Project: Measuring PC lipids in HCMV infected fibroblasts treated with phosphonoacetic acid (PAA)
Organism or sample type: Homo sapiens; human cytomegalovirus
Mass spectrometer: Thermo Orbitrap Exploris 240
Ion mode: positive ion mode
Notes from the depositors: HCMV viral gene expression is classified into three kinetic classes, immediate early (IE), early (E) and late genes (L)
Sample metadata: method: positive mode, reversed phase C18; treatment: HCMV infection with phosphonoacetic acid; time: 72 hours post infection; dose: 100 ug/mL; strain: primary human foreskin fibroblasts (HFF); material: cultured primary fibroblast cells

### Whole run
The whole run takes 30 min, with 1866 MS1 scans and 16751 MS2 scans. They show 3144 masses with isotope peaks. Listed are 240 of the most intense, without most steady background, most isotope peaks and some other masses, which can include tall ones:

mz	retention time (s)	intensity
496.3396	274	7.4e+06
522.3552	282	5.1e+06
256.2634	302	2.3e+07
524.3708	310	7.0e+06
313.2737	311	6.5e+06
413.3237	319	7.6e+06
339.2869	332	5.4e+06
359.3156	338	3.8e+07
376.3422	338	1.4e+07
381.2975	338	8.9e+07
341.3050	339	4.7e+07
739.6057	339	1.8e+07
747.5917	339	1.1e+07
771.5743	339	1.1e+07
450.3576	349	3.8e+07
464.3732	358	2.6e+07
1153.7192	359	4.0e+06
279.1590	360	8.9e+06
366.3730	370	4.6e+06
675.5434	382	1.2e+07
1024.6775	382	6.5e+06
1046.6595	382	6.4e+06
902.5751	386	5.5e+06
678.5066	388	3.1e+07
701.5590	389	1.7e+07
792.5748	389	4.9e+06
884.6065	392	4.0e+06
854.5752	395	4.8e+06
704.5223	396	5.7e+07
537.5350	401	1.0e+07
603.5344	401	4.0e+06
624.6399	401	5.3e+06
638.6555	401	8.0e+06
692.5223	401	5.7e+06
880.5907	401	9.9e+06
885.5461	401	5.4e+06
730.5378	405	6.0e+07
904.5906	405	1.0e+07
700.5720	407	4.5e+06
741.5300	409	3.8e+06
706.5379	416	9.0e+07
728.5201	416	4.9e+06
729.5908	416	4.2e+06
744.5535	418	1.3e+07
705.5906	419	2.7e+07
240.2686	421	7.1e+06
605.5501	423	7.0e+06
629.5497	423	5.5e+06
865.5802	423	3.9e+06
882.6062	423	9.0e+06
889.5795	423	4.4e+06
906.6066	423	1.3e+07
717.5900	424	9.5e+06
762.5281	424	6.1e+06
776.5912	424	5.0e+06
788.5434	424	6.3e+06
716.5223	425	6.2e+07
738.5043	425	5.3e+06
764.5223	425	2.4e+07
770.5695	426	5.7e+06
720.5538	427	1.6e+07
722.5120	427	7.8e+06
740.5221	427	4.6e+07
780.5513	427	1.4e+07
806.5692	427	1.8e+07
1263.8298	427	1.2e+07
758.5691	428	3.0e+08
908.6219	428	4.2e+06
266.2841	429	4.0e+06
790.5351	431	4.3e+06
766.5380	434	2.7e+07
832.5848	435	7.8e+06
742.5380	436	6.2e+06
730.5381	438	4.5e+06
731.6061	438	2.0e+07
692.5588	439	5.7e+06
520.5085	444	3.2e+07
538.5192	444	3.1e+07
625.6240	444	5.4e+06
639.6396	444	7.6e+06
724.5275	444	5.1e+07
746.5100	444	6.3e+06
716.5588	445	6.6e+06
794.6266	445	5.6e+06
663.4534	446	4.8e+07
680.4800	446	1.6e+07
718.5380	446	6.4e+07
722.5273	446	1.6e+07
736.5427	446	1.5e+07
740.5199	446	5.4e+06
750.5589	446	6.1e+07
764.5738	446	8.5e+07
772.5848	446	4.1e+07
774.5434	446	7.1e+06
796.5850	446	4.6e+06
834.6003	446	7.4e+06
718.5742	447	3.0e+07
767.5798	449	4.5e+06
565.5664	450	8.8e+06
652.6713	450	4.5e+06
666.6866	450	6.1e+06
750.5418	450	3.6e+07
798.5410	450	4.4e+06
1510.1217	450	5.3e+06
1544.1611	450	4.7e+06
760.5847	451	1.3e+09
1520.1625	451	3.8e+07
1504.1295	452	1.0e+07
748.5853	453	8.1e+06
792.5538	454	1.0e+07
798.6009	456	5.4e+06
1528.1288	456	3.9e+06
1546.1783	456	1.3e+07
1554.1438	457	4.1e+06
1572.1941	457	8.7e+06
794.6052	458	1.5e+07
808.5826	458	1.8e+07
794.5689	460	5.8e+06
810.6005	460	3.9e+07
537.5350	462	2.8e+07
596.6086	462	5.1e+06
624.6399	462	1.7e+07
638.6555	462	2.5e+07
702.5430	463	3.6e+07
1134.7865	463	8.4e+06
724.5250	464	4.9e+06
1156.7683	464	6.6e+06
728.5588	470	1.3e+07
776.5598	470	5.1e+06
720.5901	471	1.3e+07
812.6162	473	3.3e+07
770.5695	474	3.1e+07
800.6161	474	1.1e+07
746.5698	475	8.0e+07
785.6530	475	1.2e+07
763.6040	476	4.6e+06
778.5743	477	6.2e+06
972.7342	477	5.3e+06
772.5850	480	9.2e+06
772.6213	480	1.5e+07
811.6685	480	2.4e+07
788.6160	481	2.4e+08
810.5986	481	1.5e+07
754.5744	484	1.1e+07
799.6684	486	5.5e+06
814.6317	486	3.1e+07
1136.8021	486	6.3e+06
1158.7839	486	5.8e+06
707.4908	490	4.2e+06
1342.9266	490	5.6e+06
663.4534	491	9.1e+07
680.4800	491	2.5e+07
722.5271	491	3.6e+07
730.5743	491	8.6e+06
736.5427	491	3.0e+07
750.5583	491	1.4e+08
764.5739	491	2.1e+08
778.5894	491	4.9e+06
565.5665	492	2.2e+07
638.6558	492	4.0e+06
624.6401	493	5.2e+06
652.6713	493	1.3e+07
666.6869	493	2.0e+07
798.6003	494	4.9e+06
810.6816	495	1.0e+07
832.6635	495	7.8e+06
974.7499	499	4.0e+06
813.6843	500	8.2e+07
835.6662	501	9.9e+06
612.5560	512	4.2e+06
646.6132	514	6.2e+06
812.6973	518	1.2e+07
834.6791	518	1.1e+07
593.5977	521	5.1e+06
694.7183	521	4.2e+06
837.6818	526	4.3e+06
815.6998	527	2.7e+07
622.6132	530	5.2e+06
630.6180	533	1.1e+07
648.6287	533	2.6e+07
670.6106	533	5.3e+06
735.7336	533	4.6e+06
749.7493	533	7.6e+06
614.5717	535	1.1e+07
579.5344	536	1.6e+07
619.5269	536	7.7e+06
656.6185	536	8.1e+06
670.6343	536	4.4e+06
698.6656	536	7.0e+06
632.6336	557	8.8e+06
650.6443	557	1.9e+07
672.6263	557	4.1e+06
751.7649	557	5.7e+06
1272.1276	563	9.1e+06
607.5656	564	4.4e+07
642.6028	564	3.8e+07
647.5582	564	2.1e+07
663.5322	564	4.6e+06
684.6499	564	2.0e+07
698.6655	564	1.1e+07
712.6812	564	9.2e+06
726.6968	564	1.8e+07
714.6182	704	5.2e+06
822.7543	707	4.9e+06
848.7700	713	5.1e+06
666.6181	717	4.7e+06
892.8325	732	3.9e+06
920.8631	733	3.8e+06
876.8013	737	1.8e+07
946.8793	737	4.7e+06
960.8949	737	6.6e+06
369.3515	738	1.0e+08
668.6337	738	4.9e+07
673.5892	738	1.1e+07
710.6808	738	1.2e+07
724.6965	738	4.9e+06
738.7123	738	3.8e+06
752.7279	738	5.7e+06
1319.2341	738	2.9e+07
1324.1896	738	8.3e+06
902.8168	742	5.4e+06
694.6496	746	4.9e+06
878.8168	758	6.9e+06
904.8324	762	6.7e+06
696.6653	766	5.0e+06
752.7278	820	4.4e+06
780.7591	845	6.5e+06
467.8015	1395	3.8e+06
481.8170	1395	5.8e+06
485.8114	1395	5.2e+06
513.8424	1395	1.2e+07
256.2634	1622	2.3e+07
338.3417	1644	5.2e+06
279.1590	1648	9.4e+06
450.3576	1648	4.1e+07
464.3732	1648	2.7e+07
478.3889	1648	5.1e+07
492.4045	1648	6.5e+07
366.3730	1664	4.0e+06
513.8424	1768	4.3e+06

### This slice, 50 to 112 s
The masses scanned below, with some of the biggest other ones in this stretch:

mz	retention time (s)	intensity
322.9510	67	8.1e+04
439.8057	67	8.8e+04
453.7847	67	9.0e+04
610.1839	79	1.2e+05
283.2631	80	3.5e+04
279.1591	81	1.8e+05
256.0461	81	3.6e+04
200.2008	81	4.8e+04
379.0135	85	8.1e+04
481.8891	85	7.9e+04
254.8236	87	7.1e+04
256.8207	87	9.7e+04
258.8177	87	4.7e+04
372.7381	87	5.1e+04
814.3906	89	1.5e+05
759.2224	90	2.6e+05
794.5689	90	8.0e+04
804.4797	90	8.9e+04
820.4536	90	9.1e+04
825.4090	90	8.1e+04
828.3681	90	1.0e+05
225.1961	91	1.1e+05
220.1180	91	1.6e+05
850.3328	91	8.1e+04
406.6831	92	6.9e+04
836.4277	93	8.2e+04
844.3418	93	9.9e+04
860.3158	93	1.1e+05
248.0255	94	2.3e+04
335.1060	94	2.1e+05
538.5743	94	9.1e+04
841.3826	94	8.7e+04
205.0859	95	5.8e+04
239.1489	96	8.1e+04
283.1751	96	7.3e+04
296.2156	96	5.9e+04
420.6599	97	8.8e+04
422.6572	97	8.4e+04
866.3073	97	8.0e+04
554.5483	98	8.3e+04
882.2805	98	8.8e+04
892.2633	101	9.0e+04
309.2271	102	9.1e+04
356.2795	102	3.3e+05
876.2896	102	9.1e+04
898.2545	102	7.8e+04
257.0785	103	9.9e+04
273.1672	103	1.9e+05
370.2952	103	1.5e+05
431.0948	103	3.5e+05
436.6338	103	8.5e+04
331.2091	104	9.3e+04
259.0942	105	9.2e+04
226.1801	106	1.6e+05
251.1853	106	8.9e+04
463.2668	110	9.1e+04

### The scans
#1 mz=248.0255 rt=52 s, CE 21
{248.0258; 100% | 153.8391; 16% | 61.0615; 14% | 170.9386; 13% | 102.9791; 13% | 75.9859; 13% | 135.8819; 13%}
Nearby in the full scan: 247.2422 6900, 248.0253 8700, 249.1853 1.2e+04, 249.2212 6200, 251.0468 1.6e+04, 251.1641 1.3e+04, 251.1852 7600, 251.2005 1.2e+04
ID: Reads as inorganic or metal-containing ion.

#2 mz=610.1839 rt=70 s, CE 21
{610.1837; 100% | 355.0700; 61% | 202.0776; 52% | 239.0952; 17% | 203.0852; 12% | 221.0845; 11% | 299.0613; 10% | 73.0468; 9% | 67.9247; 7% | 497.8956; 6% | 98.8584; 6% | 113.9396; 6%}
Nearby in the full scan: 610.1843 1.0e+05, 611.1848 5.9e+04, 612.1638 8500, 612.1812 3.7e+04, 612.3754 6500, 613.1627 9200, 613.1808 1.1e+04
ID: Reads as siloxane background ion.

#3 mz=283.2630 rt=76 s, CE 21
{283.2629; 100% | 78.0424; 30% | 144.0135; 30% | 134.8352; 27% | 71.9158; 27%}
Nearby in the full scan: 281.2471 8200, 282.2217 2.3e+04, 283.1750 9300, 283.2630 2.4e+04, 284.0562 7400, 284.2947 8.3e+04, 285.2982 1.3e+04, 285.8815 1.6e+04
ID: Best ion formula, uncertain: C18H35O2+.

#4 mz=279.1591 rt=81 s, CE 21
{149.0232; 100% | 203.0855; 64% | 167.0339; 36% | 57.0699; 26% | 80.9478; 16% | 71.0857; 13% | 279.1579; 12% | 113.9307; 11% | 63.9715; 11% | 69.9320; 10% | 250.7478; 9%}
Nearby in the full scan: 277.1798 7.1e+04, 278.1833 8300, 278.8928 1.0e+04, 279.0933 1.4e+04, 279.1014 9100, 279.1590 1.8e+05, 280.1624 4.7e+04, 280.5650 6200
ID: Ion formula C16H23O4+; adduct and structure open. Likely class: Benzene and substituted derivatives. This scan alone may not settle the call.
Structure candidates for C16H22O4 [M+H]+, most likely first:
  Octyl hydrogen phthalate, CCCCCCCCOC(=O)c1ccccc1C(=O)O (14%)
  not listed (86%)
Assigned peaks:
  279.1579 C16H23O4+ precursor
  167.0339 C8H7O4+
  149.0232 C8H5O3+
  71.0857 C5H11+
  57.0699 C4H9+

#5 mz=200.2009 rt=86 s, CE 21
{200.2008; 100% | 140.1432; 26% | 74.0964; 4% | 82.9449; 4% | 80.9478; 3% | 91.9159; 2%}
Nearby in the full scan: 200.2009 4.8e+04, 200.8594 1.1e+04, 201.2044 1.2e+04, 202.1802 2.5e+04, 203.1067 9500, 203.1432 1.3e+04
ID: Ion formula C12H26NO+; adduct and structure open.
Assigned peaks:
  200.2008 C12H26NO+ precursor
  140.1432 C9H18N+
  74.0964 C4H12N+

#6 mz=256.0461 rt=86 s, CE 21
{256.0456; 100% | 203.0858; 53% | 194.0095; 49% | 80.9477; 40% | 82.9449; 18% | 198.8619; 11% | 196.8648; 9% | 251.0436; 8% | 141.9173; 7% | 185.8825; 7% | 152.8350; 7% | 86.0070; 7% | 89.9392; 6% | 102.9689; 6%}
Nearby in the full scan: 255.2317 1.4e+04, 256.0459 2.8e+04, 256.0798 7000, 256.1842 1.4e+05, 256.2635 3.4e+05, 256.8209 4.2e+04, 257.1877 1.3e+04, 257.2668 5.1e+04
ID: Reads as inorganic or metal-containing ion. The spectrum may be mixed.

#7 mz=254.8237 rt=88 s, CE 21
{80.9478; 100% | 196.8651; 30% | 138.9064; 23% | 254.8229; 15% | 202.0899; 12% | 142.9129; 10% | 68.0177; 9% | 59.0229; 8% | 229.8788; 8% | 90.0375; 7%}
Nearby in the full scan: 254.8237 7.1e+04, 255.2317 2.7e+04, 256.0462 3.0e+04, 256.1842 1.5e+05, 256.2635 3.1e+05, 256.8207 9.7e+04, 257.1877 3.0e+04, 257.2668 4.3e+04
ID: Reads as salt cluster ion (Cl4Na5+).

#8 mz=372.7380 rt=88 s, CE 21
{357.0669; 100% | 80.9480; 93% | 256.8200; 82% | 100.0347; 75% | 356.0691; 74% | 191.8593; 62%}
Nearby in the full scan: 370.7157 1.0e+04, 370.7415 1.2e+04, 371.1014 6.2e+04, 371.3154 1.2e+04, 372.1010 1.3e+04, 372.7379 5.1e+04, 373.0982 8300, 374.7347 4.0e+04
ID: Reads as inorganic or metal-containing ion.

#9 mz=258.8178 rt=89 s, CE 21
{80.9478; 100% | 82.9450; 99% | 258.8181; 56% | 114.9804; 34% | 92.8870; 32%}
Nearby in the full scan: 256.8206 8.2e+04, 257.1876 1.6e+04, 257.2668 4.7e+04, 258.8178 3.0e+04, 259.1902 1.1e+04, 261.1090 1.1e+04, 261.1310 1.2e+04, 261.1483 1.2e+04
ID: Reads as inorganic or metal-containing ion.

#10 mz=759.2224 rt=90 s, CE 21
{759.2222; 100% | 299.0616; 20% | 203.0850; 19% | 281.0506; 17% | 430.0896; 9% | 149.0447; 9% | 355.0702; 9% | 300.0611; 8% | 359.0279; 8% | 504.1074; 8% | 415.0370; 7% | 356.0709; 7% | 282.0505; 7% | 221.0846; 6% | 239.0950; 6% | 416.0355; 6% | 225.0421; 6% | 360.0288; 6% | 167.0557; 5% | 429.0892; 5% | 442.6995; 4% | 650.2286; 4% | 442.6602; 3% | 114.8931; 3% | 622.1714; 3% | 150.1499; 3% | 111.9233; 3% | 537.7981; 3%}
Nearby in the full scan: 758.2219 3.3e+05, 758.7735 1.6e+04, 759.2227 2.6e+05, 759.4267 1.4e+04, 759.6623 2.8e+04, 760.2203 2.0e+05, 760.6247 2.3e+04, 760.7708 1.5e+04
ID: Formula: undetermined. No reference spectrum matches.

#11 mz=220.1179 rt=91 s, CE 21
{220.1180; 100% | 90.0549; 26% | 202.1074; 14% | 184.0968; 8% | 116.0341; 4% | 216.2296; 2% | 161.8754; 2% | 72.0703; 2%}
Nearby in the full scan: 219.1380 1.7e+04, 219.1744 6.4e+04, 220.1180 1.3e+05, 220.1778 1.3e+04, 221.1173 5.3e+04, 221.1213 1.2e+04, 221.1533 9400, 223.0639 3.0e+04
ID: [M+H]+ of C9H17NO5: pantothenic acid, CC(C)(CO)C(O)C(=O)NCCC(=O)O. Likely class: Organooxygen compounds.
Structure candidates for C9H17NO5 [M+H]+, most likely first:
  pantothenic acid, CC(C)(CO)C(O)C(=O)NCCC(=O)O (91%)
  not listed (9%)
Assigned peaks:
  220.1180 C9H18NO5+ precursor
  202.1074 C9H16NO4+
  184.0968 C9H14NO3+
  116.0341 C4H6NO3+
  90.0549 C3H8NO2+

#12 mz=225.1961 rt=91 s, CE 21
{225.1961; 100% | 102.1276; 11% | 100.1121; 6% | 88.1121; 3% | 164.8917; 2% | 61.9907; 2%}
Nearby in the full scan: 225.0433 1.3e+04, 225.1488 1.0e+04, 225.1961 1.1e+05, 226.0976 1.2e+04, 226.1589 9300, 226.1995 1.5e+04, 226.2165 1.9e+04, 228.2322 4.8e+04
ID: Ion formula C13H25N2O+; adduct and structure open.
Structure candidates for C13H24N2O [M+H]+, most likely first:
  Dicyclohexylurea, O=C(NC1CCCCC1)NC1CCCCC1 (36%)
  not listed (64%)
Assigned peaks:
  225.1961 C13H25N2O+ precursor
  102.1276 C6H16N+
  100.1121 C6H14N+
  88.1121 C5H14N+

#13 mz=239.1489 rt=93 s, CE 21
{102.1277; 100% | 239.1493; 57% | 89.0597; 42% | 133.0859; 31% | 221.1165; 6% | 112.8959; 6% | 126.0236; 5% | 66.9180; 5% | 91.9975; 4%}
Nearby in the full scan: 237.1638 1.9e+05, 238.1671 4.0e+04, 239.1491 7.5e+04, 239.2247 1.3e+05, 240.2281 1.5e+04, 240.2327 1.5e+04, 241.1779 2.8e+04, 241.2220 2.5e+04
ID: Best ion formula, uncertain: C10H23O6+. This scan alone may not settle the call. The spectrum may be mixed.

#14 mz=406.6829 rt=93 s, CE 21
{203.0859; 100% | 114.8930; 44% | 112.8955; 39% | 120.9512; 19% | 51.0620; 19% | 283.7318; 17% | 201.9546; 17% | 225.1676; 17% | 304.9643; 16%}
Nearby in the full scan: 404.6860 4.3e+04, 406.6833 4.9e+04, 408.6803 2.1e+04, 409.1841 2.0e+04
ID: Reads as inorganic or metal-containing ion.

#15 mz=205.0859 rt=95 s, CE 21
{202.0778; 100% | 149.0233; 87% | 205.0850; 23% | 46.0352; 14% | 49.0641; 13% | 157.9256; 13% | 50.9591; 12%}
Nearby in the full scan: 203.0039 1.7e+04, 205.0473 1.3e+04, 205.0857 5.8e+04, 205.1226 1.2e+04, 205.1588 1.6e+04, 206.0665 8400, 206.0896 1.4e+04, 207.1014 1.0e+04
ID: Best ion formula, uncertain: C12H13O3+. May be an in-source fragment.

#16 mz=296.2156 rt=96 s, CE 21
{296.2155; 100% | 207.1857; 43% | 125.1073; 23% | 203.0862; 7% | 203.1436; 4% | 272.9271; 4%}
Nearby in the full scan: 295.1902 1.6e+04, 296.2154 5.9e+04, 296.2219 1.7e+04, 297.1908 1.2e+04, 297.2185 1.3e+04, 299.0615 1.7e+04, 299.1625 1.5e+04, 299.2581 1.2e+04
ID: Ranked ion formulas (unconfirmed): C16H30N3S+ 0.57. Top candidate: [M+H]+ of C16H29N3S. Assuming C16H30N3S+: fragment formulas: 207.1857 C13H23N2+, 125.1073 C7H13N2+. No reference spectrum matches.

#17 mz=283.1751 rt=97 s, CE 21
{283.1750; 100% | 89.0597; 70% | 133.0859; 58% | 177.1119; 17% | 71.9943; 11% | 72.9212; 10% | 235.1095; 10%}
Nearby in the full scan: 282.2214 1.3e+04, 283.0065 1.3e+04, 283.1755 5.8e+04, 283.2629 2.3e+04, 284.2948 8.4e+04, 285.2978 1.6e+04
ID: [M+H]+ of C12H26O7, probably Hexaethylene glycol, OCCOCCOCCOCCOCCOCCO. Likely class: Organooxygen compounds.
Structure candidates for C12H26O7 [M+H]+, most likely first:
  Hexaethylene glycol, OCCOCCOCCOCCOCCOCCO (81%)
  not listed (19%)
Assigned peaks:
  283.1750 C12H27O7+ precursor
  177.1119 C8H17O4+
  133.0859 C6H13O3+
  89.0597 C4H9O2+

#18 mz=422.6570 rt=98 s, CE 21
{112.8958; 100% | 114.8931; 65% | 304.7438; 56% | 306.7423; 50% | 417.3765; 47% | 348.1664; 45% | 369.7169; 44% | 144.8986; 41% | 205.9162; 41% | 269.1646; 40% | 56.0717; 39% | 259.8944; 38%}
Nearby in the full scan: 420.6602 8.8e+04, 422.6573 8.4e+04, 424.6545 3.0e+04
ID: Reads as inorganic or metal-containing ion.

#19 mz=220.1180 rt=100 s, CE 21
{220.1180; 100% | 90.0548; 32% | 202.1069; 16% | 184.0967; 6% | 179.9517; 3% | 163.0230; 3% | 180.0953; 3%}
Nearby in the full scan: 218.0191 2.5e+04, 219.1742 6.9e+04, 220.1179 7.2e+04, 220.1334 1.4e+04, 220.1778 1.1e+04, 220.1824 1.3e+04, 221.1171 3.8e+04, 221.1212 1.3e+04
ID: [M+H]+ of C9H17NO5, probably pantothenic acid, CC(C)(CO)C(O)C(=O)NCCC(=O)O.
Structure candidates for C9H17NO5 [M+H]+, most likely first:
  pantothenic acid, CC(C)(CO)C(O)C(=O)NCCC(=O)O (89%)
  not listed (11%)
Assigned peaks:
  220.1180 C9H18NO5+ precursor
  202.1069 C9H16NO4+
  184.0967 C9H14NO3+
  90.0548 C3H8NO2+

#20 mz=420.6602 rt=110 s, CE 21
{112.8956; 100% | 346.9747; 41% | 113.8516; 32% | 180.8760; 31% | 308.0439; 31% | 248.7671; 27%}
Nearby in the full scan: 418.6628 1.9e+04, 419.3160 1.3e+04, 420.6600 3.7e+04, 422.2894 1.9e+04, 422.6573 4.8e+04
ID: Reads as inorganic or metal-containing ion.

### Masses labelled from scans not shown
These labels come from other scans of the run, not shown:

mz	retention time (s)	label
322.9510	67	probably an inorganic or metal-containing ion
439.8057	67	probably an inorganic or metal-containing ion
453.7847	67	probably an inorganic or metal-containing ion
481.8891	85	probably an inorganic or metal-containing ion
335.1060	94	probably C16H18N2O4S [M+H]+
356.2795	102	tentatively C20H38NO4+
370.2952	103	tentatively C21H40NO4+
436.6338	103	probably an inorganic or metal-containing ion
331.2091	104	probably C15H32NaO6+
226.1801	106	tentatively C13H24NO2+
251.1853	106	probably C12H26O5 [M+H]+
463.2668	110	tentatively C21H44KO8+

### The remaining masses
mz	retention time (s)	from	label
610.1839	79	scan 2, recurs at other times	probably a siloxane background ion (perhaps background, or a peak's tail)
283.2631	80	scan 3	tentatively C18H35O2+
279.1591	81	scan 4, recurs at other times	probably C16H23O4+ (perhaps background, or a peak's tail)
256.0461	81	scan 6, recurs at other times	probably an inorganic or metal-containing ion (perhaps background, or a peak's tail)
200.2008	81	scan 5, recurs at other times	C12H26NO+ (perhaps background, or a peak's tail)
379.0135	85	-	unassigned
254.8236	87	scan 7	probably a salt cluster ion
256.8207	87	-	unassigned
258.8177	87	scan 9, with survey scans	probably an isotope peak of 256.8207
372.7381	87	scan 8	probably an inorganic or metal-containing ion
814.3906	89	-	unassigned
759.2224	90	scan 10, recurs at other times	unassigned (perhaps background, or a peak's tail)
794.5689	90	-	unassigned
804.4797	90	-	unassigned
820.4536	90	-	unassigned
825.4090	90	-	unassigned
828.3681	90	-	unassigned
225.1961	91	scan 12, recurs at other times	C13H25N2O+ (perhaps background, or a peak's tail)
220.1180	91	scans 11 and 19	pantothenic acid, C9H17NO5 [M+H]+
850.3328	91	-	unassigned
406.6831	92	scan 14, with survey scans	probably an isotope peak of 404.6860
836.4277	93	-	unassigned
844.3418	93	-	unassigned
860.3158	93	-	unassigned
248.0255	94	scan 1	probably an inorganic or metal-containing ion
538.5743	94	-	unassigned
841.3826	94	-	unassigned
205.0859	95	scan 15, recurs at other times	tentatively C12H13O3+ (perhaps background, or a peak's tail)
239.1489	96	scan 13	tentatively C10H23O6+ (the spectrum may be mixed)
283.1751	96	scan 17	likely Hexaethylene glycol, C12H26O7 [M+H]+, usually a lab contaminant
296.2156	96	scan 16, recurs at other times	unassigned (perhaps background, or a peak's tail)
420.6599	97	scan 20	probably an inorganic or metal-containing ion
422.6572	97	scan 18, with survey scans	probably an isotope peak of 420.6599
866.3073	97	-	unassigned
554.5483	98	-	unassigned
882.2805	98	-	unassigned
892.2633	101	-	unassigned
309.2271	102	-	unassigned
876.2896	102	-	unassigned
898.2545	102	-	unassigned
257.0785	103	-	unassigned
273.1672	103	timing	probably [M+Na]+ of the molecule that gives 251.1853 (C12H26O5)
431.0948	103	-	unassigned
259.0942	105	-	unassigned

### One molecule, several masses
- At 106 s, 2 masses probably come from one molecule, C12H26O5: 251.1853 [M+H]+ and 273.1672 [M+Na]+.